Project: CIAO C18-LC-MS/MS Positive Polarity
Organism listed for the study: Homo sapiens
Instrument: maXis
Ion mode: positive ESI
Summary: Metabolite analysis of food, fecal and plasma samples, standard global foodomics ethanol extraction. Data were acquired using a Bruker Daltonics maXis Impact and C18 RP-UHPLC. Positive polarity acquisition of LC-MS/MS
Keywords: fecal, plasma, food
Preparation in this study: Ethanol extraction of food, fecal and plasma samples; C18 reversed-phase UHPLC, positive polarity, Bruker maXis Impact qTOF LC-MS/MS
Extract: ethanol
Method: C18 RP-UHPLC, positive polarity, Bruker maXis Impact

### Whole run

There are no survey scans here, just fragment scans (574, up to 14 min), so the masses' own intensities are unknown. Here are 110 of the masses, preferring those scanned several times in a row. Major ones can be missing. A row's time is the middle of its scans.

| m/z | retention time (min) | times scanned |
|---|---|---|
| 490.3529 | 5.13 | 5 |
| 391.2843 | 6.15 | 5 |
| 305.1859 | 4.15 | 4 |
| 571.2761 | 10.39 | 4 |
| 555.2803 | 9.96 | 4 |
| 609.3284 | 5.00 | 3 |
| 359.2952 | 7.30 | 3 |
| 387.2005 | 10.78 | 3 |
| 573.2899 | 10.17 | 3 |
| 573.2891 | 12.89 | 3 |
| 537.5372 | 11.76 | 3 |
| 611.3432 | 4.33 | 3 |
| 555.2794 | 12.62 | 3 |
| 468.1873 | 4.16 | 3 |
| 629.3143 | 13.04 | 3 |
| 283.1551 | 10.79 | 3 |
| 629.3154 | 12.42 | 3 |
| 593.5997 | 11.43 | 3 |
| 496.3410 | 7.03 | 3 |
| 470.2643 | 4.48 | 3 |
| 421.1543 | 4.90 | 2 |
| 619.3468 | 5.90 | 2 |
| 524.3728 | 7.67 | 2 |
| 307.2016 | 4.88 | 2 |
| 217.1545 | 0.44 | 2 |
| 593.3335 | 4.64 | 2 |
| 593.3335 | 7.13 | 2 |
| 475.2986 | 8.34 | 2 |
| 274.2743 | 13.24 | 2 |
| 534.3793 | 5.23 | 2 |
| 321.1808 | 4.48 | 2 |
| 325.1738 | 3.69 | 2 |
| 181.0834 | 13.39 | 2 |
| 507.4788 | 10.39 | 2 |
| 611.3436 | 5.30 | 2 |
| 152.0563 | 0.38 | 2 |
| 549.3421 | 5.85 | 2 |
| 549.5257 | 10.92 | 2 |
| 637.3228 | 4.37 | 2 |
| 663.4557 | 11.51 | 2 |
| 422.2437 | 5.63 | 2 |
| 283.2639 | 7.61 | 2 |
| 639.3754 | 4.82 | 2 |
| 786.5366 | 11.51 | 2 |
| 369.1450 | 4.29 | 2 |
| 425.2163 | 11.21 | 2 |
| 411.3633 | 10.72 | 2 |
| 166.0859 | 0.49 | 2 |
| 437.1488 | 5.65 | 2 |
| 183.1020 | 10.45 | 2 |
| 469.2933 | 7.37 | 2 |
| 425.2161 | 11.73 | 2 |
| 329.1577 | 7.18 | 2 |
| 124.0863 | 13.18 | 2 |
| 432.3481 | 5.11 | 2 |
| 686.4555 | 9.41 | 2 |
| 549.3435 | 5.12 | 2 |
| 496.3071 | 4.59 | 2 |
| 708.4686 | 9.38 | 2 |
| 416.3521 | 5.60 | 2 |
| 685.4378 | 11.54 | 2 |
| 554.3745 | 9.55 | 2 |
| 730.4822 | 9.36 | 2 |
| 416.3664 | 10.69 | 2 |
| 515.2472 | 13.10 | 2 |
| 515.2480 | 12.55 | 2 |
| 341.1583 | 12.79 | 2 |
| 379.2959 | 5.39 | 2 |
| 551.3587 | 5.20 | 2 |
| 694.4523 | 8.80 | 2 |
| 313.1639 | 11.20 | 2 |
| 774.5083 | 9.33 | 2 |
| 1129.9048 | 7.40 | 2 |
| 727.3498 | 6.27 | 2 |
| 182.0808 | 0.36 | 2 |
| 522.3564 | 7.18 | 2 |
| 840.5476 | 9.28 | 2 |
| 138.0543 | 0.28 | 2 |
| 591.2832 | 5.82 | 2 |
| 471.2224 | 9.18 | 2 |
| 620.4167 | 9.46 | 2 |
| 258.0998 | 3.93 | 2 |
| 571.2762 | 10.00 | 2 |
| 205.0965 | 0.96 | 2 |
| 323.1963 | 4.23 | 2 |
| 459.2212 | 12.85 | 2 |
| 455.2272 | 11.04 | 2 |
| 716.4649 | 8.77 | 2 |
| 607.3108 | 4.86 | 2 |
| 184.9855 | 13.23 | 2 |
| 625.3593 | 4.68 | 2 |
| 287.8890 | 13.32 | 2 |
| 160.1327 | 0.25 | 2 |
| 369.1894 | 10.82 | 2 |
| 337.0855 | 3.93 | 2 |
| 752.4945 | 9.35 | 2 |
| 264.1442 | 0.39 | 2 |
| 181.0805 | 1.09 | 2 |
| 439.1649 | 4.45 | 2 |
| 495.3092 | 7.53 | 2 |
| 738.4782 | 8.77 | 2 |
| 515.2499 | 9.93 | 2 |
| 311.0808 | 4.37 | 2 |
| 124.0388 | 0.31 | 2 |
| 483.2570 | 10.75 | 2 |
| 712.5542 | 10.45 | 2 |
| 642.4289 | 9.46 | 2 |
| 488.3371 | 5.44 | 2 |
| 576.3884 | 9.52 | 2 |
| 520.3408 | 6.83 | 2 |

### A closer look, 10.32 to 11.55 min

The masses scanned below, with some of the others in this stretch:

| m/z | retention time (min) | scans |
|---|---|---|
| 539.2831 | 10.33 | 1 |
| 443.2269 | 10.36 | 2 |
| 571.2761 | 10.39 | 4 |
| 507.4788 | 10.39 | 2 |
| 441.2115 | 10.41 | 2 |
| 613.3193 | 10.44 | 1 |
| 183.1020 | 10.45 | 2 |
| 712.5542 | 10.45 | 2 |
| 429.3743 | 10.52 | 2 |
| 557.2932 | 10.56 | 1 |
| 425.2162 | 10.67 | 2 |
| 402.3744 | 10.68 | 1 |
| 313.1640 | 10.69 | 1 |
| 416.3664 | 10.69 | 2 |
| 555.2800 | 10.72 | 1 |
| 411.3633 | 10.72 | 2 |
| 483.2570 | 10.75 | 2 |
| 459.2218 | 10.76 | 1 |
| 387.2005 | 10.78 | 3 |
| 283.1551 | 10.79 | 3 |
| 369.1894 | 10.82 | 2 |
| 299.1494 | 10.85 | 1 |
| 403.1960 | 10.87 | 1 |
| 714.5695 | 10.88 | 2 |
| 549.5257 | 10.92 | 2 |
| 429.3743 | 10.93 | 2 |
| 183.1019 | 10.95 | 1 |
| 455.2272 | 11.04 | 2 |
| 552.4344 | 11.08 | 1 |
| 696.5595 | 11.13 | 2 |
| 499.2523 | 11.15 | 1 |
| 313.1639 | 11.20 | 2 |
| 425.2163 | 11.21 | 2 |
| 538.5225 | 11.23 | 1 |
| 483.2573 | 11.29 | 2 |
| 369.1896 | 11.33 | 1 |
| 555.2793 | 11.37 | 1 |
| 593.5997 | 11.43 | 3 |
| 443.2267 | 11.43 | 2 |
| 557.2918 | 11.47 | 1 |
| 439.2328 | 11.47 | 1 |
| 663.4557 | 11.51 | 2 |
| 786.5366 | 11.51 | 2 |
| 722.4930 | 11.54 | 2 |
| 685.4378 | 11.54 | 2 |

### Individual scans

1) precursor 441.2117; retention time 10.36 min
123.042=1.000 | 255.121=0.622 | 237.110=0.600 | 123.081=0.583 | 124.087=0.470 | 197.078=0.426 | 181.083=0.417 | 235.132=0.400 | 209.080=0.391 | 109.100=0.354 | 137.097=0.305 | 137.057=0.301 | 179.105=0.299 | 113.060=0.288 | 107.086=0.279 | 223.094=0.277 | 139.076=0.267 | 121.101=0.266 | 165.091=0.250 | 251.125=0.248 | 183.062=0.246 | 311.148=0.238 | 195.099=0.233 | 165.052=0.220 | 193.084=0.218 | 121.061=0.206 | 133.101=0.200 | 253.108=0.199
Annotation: Likely formula C20H34O9 ([M+Na]+, ion C20H34NaO9+). This scan alone may not settle the call.
Peak assignments:
  253.108 C13H17O5+
  165.091 C10H13O2+
  139.076 C8H11O2+
  137.097 C9H13O+
  133.101 C10H13+
  121.101 C9H13+
  121.061 C6H10NaO+
  113.060 C6H9O2+
  109.100 C8H13+
  107.086 C8H11+

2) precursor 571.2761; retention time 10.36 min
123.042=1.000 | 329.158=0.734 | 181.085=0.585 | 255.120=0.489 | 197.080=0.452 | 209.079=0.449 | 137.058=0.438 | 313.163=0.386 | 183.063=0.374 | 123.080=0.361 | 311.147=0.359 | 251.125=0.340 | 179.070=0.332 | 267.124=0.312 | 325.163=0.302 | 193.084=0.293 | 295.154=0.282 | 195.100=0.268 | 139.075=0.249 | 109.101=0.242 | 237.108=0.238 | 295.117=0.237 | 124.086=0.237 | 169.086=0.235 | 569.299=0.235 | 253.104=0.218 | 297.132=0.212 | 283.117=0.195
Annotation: Ranked ion formulas (unconfirmed): C28H43O12+ 0.29.

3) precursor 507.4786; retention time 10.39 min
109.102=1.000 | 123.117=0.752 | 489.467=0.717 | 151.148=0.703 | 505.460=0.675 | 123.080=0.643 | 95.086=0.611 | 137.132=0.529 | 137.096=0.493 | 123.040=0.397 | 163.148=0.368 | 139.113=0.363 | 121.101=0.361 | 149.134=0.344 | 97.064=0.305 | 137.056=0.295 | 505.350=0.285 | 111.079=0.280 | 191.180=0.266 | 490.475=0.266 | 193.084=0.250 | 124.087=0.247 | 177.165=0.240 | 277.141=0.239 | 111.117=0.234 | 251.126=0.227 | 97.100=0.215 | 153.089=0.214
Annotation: Ion C33H63O3+; neutral C33H62O3, RDBE 3; structure open.
Peak assignments:
  489.467 C33H61O2+ loss of H2O
  191.180 C14H23+
  177.165 C13H21+
  163.148 C12H19+
  153.089 C9H13O2+
  151.148 C11H19+
  137.132 C10H17+
  137.096 C9H13O+
  123.117 C9H15+
  121.101 C9H13+
  111.117 C8H15+
  111.079 C7H11O+
  109.102 C8H13+
  97.100 C7H13+
  97.064 C6H9O+
  95.086 C7H11+

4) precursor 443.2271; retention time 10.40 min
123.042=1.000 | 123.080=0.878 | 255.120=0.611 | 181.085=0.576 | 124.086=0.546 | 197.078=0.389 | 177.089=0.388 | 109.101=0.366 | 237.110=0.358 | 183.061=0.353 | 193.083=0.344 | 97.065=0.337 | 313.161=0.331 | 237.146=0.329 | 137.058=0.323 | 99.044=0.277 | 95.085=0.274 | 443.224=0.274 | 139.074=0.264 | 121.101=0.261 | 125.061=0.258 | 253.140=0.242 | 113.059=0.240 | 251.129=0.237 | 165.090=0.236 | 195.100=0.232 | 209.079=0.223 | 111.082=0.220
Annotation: Likely formula C20H36O9 ([M+Na]+, ion C20H36NaO9+).
Peak assignments:
  443.224 precursor
  183.061 C7H12NaO4+
  165.090 C10H13O2+
  139.074 C8H11O2+
  125.061 C7H9O2+
  121.101 C9H13+
  113.059 C6H9O2+
  111.082 C7H11O+
  109.101 C8H13+
  99.044 C5H7O2+
  97.065 C6H9O+
  95.085 C7H11+

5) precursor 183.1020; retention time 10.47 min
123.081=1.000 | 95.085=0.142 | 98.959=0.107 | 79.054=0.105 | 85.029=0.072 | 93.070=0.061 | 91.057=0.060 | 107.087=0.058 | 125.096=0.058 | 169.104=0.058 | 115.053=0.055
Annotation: The ion is C10H15O3+.
Peak assignments:
  125.096 C8H13O+ loss of C2H2O2
  115.053 C9H7+
  95.085 C7H11+ loss of C3H4O3
  93.070 C7H9+ loss of C3H6O3
  85.029 C4H5O2+ loss of C6H10O
  79.054 C6H7+

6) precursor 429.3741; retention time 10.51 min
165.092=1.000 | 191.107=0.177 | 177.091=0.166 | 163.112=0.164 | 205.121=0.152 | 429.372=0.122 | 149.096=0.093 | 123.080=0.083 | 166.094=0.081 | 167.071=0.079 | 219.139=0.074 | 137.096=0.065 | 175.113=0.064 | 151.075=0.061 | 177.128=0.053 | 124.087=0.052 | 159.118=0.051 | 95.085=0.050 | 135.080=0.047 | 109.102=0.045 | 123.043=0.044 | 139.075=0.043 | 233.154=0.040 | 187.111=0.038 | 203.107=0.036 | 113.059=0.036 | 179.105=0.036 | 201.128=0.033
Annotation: The ion is C29H49O2+. Class: Prenol lipids.
Possible structures (probability):
  Cc1c(C)c2c(c(C)c1O)C=CC(C)(CCCC(C)CCCC(C)CCCC(C)C)O2 as [M+H]+: 12%
  Tocopherylquinone, CC1=C(C)C(=O)C(CCC(C)(O)CCCC(C)CCCC(C)CCCC(C)C)=C(C)C1=O as [M+H-H2O]+: 9%
  Cc1c(C)c2c(c(C)c1O)CCC(C)(CCCC(C)CCCC(C)CCCC(C)(C)O)O2 as [M+H-H2O]+: 4%
  13-hydroxy-alpha-tocopherol, Cc1c(C)c2c(c(C)c1O)CCC(C)(CCCC(C)CCCC(C)CCCC(C)CO)O2 as [M+H-H2O]+: 3%
  something else: 72%
Peak assignments:
  429.372 precursor
  219.139 C14H19O2+
  205.121 C13H17O2+
  191.107 C12H15O2+
  177.128 C12H17O+
  177.091 C11H13O2+
  175.113 C12H15O+
  165.092 C10H13O2+
  163.112 C11H15O+
  159.118 C12H15+
  151.075 C9H11O2+
  149.096 C10H13O+
  139.075 C8H11O2+
  137.096 C9H13O+
  135.080 C9H11O+
  109.102 C8H13+
  95.085 C7H11+

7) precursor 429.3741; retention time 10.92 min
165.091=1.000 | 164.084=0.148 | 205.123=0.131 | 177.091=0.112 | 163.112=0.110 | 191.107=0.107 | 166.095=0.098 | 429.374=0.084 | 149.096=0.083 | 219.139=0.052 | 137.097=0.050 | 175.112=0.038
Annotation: The ion is C29H49O2+. Class: Prenol lipids.
Peak assignments:
  429.374 precursor
  219.139 C14H19O2+
  205.123 C13H17O2+
  191.107 C12H15O2+
  177.091 C11H13O2+
  165.091 C10H13O2+
  163.112 C11H15O+
  149.096 C10H13O+
  137.097 C9H13O+

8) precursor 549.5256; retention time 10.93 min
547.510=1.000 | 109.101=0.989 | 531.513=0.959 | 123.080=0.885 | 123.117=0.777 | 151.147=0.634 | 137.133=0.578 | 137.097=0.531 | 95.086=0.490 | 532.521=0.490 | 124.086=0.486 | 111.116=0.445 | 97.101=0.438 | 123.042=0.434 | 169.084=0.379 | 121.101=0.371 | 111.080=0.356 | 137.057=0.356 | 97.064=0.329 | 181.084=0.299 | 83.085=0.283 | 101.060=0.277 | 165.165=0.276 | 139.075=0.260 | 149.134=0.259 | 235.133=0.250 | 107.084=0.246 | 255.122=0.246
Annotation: The ion is best explained as C36H69O3+.
Peak assignments:
  531.513 C36H67O2+ loss of H2O
  169.084 C9H13O3+
  151.147 C11H19+
  149.134 C11H17+
  139.075 C8H11O2+
  137.133 C10H17+
  137.097 C9H13O+
  123.117 C9H15+
  121.101 C9H13+
  111.116 C8H15+
  111.080 C7H11O+
  109.101 C8H13+
  107.084 C8H11+
  101.060 C5H9O2+
  97.101 C7H13+
  97.064 C6H9O+
  95.086 C7H11+
  83.085 C6H11+

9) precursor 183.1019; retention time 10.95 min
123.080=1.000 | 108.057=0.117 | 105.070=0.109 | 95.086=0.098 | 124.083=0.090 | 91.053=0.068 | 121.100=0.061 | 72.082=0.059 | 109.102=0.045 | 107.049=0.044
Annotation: The ion is C10H15O3+.
Peak assignments:
  121.100 C9H13+ loss of CH2O3
  109.102 C8H13+ loss of C2H2O3
  107.049 C7H7O+ loss of C3H8O2
  105.070 C8H9+ loss of C2H6O3
  95.086 C7H11+ loss of C3H4O3
  91.053 C7H7+ loss of C3H8O3

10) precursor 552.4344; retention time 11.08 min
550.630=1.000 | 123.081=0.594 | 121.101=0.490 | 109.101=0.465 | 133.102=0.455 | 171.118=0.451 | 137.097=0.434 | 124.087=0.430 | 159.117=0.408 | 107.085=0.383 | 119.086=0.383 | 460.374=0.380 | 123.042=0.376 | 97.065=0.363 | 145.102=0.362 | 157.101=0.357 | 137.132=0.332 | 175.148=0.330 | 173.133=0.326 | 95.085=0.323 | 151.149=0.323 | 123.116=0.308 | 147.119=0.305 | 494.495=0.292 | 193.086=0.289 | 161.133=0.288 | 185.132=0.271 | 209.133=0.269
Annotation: Low-mass fragments fit 159.117 C12H15+, 151.149 C11H19+, 137.132 C10H17+.

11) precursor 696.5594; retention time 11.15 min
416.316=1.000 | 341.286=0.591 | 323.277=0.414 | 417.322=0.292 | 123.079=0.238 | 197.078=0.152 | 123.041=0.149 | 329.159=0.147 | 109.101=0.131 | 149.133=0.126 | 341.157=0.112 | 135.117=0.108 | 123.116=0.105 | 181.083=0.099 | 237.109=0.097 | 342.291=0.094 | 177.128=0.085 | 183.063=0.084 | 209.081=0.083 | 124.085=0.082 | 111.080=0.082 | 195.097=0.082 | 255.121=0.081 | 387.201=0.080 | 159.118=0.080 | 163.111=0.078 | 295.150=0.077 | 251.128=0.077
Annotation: Likely formula C44H73NO5 ([M+H]+, ion C44H74NO5+). Class: Steroids and steroid derivatives.
Possible structures for C44H73NO5 [M+H]+ (probability):
  CCCCCC=CCC=CCCCCCCCC(=O)OC1CCC2(C)C(CCC3C2CCC2(C)C(C(C)CCC(=O)NCC(=O)O)CCC32)C1: 45%
  CCCCCC=CCC=CCCCCCCCC(=O)OC1CC2C(CCC3CCCCC32C)C2CCC(C(C)CCC(=O)NCC(=O)O)C12C (in silico): 5%
  something else: 50%
Peak assignments:
  416.316 C26H42NO3+
  341.286 C24H37O+
  251.128 C14H19O4+
  183.063 C9H11O4+
  177.128 C12H17O+
  163.111 C11H15O+
  149.133 C11H17+
  135.117 C10H15+
  123.116 C9H15+
  111.080 C7H11O+
  109.101 C8H13+

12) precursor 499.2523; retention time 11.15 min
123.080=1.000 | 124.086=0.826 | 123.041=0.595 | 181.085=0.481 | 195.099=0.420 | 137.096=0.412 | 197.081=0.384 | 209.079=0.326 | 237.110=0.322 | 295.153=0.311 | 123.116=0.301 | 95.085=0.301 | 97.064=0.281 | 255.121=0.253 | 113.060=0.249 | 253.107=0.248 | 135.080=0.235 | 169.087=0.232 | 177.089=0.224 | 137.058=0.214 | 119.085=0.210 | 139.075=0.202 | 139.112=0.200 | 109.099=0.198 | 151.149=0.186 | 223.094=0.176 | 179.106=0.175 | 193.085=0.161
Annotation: Ion formula probably C23H40NaO10+.
Peak assignments:
  179.106 C11H15O2+
  151.149 C11H19+
  139.112 C9H15O+
  139.075 C8H11O2+
  137.096 C9H13O+
  135.080 C9H11O+
  123.116 C9H15+
  119.085 C9H11+
  113.060 C6H9O2+
  97.064 C6H9O+
  95.085 C7H11+

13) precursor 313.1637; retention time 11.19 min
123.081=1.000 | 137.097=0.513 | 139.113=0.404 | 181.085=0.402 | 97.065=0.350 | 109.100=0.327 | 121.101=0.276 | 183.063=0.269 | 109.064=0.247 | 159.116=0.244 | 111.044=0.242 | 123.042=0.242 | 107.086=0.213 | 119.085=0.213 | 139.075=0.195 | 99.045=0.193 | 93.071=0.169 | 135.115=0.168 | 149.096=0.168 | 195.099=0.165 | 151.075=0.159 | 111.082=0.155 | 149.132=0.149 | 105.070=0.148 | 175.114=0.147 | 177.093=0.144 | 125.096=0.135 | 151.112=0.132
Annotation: Ranked ion formulas (unconfirmed): C16H25O6+ 0.63. The first would be C16H24O6 as [M+H]+. If C16H25O6+: peaks explained: 183.063 C9H11O4+, 159.116 C12H15+, 151.112 C10H15O+, 151.075 C9H11O2+, 149.132 C11H17+, 149.096 C10H13O+, 139.113 C9H15O+, 139.075 C8H11O2+, 137.097 C9H13O+, 135.115 C10H15+, 125.096 C8H13O+, 121.101 C9H13+, 119.085 C9H11+, 111.082 C7H11O+, 111.044 C6H7O2+, 109.100 C8H13+, 109.064 C7H9O+, 107.086 C8H11+, 105.070 C8H9+, 99.045 C5H7O2+, 97.065 C6H9O+, 93.071 C7H9+. Neutral losses: C6H10O5 to 151.112.

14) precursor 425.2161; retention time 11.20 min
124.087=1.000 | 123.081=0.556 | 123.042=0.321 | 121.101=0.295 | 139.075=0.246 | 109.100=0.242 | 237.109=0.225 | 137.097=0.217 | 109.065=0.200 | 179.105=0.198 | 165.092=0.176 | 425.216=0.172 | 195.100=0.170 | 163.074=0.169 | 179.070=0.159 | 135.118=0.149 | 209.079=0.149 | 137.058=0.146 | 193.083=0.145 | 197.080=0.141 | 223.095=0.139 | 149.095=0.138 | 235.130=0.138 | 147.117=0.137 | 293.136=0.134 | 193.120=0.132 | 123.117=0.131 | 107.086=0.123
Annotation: Likely formula C20H34O8 ([M+Na]+, ion C20H34NaO8+). This scan alone may not settle the call.
Peak assignments:
  425.216 precursor
  293.136 C14H22NaO5+
  179.070 C10H11O3+
  165.092 C10H13O2+
  149.095 C10H13O+
  147.117 C11H15+
  139.075 C8H11O2+
  137.097 C9H13O+
  135.118 C10H15+
  123.117 C9H15+
  121.101 C9H13+
  109.065 C7H9O+
  107.086 C8H11+

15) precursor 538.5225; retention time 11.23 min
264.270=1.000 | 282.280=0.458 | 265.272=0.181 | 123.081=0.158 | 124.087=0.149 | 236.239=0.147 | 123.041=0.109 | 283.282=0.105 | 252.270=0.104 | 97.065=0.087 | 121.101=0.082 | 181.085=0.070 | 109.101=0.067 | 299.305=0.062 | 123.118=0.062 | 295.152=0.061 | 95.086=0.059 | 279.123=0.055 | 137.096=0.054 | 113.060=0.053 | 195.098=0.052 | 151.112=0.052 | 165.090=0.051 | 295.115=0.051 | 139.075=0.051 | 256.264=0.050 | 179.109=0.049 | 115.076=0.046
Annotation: Cer 18:1;O2/16:0, C34H67NO3, [M+H]+; ceramide by its class-specific fragments.
Peak assignments:
  282.280 C18H36NO+
  264.270 C18H34N+
  256.264 C16H34NO+
  252.270 C17H34N+
  236.239 C16H30N+
  165.090 C10H13O2+
  151.112 C10H15O+
  139.075 C8H11O2+
  137.096 C9H13O+
  123.118 C9H15+
  121.101 C9H13+
  115.076 C6H11O2+
  113.060 C6H9O2+
  109.101 C8H13+
  97.065 C6H9O+
  95.086 C7H11+

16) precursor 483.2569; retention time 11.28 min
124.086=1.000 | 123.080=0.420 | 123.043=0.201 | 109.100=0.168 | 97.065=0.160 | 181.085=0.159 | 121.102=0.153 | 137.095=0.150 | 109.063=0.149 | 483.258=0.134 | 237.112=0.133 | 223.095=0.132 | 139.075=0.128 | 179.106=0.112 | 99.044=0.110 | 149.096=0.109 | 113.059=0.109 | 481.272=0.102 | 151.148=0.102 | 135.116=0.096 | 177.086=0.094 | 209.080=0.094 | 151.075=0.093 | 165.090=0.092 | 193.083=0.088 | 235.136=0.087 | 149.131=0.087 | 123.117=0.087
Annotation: Ranked ion formulas (unconfirmed): C25H39O9+ 0.16. Low-mass fragments fit 123.117 C9H15+, 121.102 C9H13+.

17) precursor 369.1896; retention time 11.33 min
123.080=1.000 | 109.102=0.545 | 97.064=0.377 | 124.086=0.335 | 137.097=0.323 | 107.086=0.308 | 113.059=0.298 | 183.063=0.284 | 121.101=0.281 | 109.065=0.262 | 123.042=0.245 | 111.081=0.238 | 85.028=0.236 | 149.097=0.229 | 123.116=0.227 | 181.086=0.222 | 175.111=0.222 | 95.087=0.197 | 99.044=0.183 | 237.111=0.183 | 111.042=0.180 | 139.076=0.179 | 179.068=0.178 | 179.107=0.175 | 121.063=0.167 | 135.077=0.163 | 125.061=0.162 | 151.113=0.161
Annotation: Ion formula probably C17H30NaO7+. Another ion of the same compound would help confirm this.
Peak assignments:
  179.107 C11H15O2+
  175.111 C12H15O+
  151.113 C10H15O+
  139.076 C8H11O2+
  137.097 C9H13O+
  135.077 C7H12NaO+
  125.061 C7H9O2+
  123.116 C9H15+
  121.101 C9H13+
  113.059 C6H9O2+
  111.081 C7H11O+
  109.102 C8H13+
  109.065 C7H9O+
  107.086 C8H11+
  99.044 C5H7O2+
  97.064 C6H9O+
  95.087 C7H11+
  85.028 C4H5O2+

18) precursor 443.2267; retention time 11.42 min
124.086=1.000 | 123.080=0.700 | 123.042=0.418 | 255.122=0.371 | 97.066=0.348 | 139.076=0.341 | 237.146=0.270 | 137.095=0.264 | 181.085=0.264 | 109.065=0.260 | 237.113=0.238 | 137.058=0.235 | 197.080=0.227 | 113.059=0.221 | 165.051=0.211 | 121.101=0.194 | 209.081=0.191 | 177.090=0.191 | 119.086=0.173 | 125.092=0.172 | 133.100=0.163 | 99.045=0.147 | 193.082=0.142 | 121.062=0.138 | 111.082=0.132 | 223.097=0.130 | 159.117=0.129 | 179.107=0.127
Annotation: Ion formula probably C20H36NaO9+. Another ion of the same compound would help confirm this.
Peak assignments:
  223.097 C12H15O4+
  193.082 C9H14NaO3+
  179.107 C11H15O2+
  165.051 C7H10NaO3+
  159.117 C12H15+
  139.076 C8H11O2+
  121.101 C9H13+
  121.062 C6H10NaO+
  119.086 C9H11+
  113.059 C6H9O2+
  109.065 C7H9O+
  99.045 C5H7O2+
  97.066 C6H9O+

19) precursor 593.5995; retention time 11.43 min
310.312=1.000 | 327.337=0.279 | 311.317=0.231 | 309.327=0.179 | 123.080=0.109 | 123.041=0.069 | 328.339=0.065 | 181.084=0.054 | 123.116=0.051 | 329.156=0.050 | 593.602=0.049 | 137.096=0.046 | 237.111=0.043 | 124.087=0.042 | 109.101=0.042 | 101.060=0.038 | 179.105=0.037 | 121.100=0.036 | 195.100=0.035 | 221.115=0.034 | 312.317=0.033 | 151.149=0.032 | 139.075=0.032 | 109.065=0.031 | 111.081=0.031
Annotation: Likely CCCCCCCCCCCCCCCCCC(=O)NCCNC(=O)CCCCCCCCCCCCCCCCC or a close isomer (C38H76N2O2, [M+H]+). Class: Fatty Acyls.
Peak assignments:
  593.602 precursor
  327.337 C20H43N2O+
  310.312 C20H40NO+
  309.327 C20H41N2+
  137.096 C9H13O+
  123.116 C9H15+
  109.101 C8H13+

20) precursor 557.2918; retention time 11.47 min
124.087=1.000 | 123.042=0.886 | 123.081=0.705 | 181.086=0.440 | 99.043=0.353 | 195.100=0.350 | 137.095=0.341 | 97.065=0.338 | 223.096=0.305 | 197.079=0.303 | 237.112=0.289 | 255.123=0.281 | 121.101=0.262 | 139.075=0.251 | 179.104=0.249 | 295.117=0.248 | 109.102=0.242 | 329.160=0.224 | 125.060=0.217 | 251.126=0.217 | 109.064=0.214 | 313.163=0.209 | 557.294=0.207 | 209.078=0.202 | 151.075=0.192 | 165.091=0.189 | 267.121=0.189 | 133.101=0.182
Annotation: Ranked ion formulas (unconfirmed): C35H41O6+ 0.16; C28H45O11+ 0.10. Low-mass fragments fit 121.101 C9H13+, 109.102 C8H13+.

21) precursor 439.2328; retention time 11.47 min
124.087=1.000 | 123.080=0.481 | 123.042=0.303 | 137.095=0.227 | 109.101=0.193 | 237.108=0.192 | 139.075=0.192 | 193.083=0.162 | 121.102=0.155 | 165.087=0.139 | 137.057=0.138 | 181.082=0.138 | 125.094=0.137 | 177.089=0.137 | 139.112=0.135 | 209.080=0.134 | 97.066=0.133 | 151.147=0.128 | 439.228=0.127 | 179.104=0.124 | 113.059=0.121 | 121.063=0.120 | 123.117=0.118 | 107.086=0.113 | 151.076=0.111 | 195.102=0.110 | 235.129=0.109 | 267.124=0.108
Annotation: Ranked ion formulas (unconfirmed): C24H31N4O4+ 0.10; C21H36NaO8+ 0.08. Low-mass fragments fit 121.102 C9H13+, 107.086 C8H11+.

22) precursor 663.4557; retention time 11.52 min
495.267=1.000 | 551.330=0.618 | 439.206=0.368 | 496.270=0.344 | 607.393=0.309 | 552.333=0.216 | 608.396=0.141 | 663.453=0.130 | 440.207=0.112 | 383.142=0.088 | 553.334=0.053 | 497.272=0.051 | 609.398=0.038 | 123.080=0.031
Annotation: Tris(2,4-di-tert-butylphenyl)phosphate, C42H63O4P, [M+H]+, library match (level 2). SMILES CC(C)(C)c1ccc(OP(=O)(Oc2ccc(C(C)(C)C)cc2C(C)(C)C)Oc2ccc(C(C)(C)C)cc2C(C)(C)C)c(C(C)(C)C)c1. Class: Organic phosphoric acids and derivatives.
Peak assignments:
  663.453 precursor
  607.393 C38H56O4P+ loss of C4H8
  551.330 C34H48O4P+
  495.267 C30H40O4P+
  439.206 C26H32O4P+
  383.142 C22H24O4P+

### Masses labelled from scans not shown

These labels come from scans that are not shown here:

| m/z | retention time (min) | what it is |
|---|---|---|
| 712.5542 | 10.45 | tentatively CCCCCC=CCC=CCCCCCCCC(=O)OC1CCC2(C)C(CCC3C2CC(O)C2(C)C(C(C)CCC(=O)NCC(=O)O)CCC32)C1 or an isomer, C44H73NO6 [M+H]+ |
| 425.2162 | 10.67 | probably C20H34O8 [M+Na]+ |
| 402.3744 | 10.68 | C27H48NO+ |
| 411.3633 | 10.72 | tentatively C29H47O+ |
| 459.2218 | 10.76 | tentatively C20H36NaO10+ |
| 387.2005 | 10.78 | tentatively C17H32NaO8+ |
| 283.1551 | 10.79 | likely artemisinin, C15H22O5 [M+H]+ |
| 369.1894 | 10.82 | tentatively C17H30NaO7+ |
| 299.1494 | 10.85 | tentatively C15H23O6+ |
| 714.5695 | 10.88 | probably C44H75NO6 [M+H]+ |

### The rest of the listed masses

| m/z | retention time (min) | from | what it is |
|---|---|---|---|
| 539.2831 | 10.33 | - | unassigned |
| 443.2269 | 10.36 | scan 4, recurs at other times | probably C20H36O9 [M+Na]+ (perhaps background, or a peak's tail) |
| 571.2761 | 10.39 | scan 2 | unassigned |
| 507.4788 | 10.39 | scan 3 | C33H63O3+ |
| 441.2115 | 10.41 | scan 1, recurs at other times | probably C20H34O9 [M+Na]+ (perhaps background, or a peak's tail) |
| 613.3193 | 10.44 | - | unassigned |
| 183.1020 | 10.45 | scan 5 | C10H15O3+ |
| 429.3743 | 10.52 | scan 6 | C29H49O2+ |
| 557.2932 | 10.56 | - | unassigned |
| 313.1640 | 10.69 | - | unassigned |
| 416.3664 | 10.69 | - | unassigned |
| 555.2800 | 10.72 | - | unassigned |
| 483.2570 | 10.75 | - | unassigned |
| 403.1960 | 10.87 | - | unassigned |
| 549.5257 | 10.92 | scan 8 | C36H69O3+ |
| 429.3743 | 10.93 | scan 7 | C29H49O2+ |
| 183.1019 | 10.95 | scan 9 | C10H15O3+ |
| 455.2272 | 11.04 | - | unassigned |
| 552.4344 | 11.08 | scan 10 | unassigned |
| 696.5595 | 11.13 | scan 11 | probably C44H73NO5 [M+H]+ |
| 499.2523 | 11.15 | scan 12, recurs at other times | tentatively C23H40NaO10+ (perhaps background, or a peak's tail) |
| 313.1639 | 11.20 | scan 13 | unassigned |
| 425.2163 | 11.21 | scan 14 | probably C20H34O8 [M+Na]+ |
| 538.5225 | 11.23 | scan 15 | Cer 18:1;O2/16:0, C34H67NO3 [M+H]+ |
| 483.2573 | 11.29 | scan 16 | unassigned |
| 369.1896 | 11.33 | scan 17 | tentatively C17H30NaO7+ |
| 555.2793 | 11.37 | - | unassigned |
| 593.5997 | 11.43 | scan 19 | likely CCCCCCCCCCCCCCCCCC(=O)NCCNC(=O)CCCCCCCCCCCCCCCCC or an isomer, C38H76N2O2 [M+H]+, usually a lab contaminant |
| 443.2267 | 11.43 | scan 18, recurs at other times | tentatively C20H36NaO9+ (perhaps background, or a peak's tail) |
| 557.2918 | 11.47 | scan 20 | unassigned |
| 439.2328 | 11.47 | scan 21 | unassigned |
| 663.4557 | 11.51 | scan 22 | putatively Tris(2,4-di-tert-butylphenyl)phosphate, C42H63O4P [M+H]+, usually a lab contaminant |
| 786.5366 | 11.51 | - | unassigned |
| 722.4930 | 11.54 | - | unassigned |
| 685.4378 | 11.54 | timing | probably [M+Na]+ of the molecule that gives 663.4557 (putatively Tris(2,4-di-tert-butylphenyl)phosphate), usually a lab contaminant |

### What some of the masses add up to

- At 11.51 min, 2 masses probably come from one molecule, putatively Tris(2,4-di-tert-butylphenyl)phosphate (C42H63O4P), usually a lab contaminant: 663.4557 [M+H]+ and 685.4378 [M+Na]+.